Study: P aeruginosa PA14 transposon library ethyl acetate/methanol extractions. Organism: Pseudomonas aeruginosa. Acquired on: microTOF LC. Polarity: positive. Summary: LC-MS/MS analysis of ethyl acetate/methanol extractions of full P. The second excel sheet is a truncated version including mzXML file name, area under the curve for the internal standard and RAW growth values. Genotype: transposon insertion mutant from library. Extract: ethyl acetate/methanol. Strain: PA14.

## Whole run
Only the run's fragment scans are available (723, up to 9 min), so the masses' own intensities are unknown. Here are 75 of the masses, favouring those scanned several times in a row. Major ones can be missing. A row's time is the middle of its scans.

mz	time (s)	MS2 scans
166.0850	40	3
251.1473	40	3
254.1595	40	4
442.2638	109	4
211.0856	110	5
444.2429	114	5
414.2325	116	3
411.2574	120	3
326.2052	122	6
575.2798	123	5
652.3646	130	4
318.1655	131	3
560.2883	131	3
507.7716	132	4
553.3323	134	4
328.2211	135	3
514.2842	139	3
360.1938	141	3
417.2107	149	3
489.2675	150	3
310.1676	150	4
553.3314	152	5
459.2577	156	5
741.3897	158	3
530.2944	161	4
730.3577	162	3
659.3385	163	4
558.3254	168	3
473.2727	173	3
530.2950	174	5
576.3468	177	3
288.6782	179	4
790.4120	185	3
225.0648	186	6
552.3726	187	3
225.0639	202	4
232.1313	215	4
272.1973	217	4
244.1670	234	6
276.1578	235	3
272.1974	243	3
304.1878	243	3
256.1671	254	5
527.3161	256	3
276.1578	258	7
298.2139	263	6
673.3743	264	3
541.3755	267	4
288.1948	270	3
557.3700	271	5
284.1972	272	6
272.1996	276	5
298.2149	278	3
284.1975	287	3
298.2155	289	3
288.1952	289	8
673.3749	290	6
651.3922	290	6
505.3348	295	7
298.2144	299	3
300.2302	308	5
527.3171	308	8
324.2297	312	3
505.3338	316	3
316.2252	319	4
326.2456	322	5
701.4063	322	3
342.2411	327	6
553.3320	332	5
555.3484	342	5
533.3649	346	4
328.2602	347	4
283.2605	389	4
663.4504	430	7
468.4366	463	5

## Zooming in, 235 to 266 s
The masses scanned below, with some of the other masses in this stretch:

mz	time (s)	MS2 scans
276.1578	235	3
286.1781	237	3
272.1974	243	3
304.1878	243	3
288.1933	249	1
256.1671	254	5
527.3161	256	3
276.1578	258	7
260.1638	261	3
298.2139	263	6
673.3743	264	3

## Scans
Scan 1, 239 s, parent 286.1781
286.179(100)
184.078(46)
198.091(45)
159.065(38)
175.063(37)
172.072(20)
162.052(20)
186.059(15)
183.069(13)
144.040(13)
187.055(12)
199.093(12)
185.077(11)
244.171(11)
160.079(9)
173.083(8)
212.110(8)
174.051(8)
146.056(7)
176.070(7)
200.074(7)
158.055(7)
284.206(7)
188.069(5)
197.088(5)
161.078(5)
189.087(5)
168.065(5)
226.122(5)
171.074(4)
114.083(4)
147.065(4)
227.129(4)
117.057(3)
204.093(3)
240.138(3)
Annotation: Best ion formula, uncertain: C18H24NO2+. This scan alone may not settle the call.

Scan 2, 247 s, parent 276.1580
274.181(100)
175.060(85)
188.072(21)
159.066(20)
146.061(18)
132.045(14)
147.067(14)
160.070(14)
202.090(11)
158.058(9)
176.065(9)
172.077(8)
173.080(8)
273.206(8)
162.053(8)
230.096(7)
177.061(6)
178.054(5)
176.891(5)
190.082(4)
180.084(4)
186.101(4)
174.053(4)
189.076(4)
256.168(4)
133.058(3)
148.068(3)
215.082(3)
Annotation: C16H22NO3+; most likely C16H21NO3 as [M+H]+. No structure assigned. Much of the strong signal is not assigned to this ion.

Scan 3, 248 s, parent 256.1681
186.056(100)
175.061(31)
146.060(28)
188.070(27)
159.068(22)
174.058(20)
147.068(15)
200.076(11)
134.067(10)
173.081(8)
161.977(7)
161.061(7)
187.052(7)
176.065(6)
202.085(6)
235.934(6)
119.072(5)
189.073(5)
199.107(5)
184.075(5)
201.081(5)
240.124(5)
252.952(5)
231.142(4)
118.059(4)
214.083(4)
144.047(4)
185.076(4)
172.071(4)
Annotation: Best ion formula, uncertain: C17H22NO+. Much of the strong signal is not assigned to this ion.

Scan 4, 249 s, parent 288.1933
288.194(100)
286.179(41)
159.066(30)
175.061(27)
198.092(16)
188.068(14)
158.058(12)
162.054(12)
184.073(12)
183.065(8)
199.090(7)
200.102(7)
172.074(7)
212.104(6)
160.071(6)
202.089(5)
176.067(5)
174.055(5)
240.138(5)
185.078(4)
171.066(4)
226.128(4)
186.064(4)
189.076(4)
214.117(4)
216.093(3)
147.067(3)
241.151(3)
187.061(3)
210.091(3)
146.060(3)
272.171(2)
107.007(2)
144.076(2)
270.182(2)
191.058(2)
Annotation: Ion formula C18H26NO2+; adduct and structure open.

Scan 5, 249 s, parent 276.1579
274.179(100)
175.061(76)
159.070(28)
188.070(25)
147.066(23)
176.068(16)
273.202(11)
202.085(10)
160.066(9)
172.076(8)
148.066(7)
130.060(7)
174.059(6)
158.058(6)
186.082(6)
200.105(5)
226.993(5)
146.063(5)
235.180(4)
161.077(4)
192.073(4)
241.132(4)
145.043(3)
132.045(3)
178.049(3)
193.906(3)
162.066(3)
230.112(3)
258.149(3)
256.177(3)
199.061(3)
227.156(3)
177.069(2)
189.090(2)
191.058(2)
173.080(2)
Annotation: Ion formula C16H22NO3+; adduct and structure open.

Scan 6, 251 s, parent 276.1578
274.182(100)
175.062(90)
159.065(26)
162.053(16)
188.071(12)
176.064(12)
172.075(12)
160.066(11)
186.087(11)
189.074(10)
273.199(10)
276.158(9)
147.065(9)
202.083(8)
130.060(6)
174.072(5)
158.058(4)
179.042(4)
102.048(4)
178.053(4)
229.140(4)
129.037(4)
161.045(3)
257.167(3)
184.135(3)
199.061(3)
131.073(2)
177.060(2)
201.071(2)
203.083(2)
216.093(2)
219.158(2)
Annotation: Ion formula C16H22NO3+; adduct and structure open. Much of the strong signal is not assigned to this ion.

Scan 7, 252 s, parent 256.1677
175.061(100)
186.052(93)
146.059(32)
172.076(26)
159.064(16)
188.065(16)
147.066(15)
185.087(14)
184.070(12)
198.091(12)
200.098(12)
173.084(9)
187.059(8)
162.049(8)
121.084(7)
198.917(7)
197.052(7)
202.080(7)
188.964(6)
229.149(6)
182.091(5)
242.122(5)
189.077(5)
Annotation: Ion formula C17H22NO+; adduct and structure open. Much of the strong signal is not assigned to this ion.

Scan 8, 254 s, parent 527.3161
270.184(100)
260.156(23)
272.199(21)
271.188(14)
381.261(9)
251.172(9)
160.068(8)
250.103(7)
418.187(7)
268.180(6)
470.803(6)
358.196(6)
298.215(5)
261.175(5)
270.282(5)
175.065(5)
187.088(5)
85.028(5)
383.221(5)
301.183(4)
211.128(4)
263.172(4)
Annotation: Tentatively Rha-C10-C10, CCCCCCCC(CC(=O)O)OC(=O)CC(CCCCCCC)OC1OC(C)C(O)C(O)C1O or a related isomer (C26H48O9, [M+Na]+). This scan alone may not settle the call.
Possible structures for C26H48O9 [M+Na]+ (probability): Rha-C10-C10, CCCCCCCC(CC(=O)O)OC(=O)CC(CCCCCCC)OC1OC(C)C(O)C(O)C1O 28% | other 72%
Fragment ions: 381.261 C20H38NaO5+ | 85.028 C4H5O2+

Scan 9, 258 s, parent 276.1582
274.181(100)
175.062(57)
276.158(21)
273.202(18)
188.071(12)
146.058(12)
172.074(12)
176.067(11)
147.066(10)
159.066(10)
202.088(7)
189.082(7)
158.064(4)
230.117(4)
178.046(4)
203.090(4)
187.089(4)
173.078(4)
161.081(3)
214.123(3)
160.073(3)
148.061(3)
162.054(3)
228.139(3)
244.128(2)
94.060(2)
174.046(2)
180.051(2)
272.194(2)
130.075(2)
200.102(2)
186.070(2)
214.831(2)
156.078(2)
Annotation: C16H22NO3+; most likely C16H21NO3 as [M+H]+. No structure assigned.

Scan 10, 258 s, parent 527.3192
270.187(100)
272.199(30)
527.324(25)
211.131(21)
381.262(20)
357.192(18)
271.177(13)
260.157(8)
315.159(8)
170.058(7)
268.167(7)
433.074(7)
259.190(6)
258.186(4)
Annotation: Best ion formula, uncertain: C26H48NaO9+. This scan alone may not settle the call.

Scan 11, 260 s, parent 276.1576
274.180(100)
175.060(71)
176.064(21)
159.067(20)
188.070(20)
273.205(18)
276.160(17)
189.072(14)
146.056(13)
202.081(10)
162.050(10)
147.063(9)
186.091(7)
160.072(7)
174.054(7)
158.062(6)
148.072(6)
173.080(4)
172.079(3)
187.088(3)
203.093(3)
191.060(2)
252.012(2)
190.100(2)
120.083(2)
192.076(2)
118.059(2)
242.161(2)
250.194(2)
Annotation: C16H22NO3+; most likely C16H21NO3 as [M+H]+. No structure assigned. Much of the strong signal is not assigned to this ion.

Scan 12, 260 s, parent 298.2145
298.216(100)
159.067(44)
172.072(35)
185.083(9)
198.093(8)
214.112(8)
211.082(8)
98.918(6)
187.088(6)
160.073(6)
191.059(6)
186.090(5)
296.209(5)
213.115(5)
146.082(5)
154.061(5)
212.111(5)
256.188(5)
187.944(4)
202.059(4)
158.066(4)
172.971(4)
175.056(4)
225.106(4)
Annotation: C20H28NO+; most likely C20H27NO as [M+H]+. No structure assigned.

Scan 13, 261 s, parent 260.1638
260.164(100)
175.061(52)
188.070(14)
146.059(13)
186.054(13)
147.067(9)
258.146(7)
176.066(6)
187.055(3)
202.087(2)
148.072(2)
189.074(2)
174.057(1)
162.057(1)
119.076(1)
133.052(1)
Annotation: C16H22NO2+; most likely C16H21NO2 as [M+H]+. No structure assigned.
Possible structures for C16H21NO2 [M+H]+ (probability): 2-heptyl-3-hydroxy-4(1H)-Quinolone, CCCCCCCc1nc2ccccc2c(O)c1O 25% | other 75%
Fragment ions: 260.164 precursor | 202.087 C12H12NO2+ | 188.070 C11H10NO2+ | 146.059 C9H8NO+

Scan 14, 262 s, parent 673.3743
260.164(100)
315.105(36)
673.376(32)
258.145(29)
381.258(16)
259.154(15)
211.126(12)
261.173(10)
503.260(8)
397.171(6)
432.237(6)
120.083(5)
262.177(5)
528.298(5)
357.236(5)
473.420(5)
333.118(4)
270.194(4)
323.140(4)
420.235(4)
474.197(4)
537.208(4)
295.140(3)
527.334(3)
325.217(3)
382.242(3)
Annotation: Best ion formula, uncertain: C32H58NaO13+. This scan alone may not settle the call.
Possible structures for C32H58O13 [M+Na]+ (probability): Rha-Rha-C10-C10, CCCCCCCC(CC(=O)O)OC(=O)CC(CCCCCCC)OC1OC(C)C(O)C(O)C1OC1OC(C)C(O)C(O)C1O 41% | CCCCCCCC(CC(=O)O)OC(=O)CC(CCCCCCC)OC1OC(C)C(O)C(OC2OC(C)C(O)C(O)C2O)C1O 3% | CCCCCCCC(CC(=O)O)OC(=O)CC(CCCCCCC)OC1(OC2OC(C)C(O)C(O)C2O)COC(C)C(O)C1O 3% | CCCCCC(C)C(CC(=O)O)OC(=O)CC(OC1OC(C)C(O)C(O)C1OC1OC(C)C(O)C(O)C1O)C(C)CCCCC 3% | other 50%
Fragment ions: 673.376 precursor | 473.420 C28H57O5+ | 381.258 C20H38NaO5+

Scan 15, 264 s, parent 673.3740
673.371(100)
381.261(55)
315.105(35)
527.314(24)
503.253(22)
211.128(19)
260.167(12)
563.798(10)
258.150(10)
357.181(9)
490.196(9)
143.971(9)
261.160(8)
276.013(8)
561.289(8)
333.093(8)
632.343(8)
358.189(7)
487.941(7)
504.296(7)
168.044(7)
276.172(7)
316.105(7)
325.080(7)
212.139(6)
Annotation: Best ion formula, uncertain: C32H58NaO13+. This scan alone may not settle the call.
Possible structures for C32H58O13 [M+Na]+ (probability): Rha-Rha-C10-C10, CCCCCCCC(CC(=O)O)OC(=O)CC(CCCCCCC)OC1OC(C)C(O)C(O)C1OC1OC(C)C(O)C(O)C1O 41% | CCCCCCCC(CC(=O)O)OC(=O)CC(CCCCCCC)OC1OC(C)C(O)C(OC2OC(C)C(O)C(O)C2O)C1O 3% | CCCCCCCC(CC(=O)O)OC(=O)CC(CCCCCCC)OC1(OC2OC(C)C(O)C(O)C2O)COC(C)C(O)C1O 3% | CCCCCC(C)C(CC(=O)O)OC(=O)CC(OC1OC(C)C(O)C(O)C1OC1OC(C)C(O)C(O)C1O)C(C)CCCCC 3% | other 50%
Fragment ions: 673.371 precursor | 527.314 C26H48NaO9+ | 503.253 C24H39O11+ | 211.128 C10H20NaO3+

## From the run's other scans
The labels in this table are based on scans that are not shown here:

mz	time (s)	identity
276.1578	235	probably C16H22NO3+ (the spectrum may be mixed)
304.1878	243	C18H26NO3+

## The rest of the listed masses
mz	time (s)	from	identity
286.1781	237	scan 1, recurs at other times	tentatively C18H24NO2+ (perhaps background, or a peak's tail)
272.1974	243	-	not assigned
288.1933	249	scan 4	probably C18H26NO2+
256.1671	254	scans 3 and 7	tentatively C17H22NO+ (the spectrum may be mixed)
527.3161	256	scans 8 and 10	tentatively Rha-C10-C10 or an isomer, C26H48O9 [M+Na]+
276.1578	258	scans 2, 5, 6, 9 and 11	probably C16H21NO3 [M+H]+ (the spectrum may be mixed)
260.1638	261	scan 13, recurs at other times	probably C16H21NO2 [M+H]+ (perhaps background, or a peak's tail)
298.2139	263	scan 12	probably C20H27NO [M+H]+
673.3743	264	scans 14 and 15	tentatively C32H58NaO13+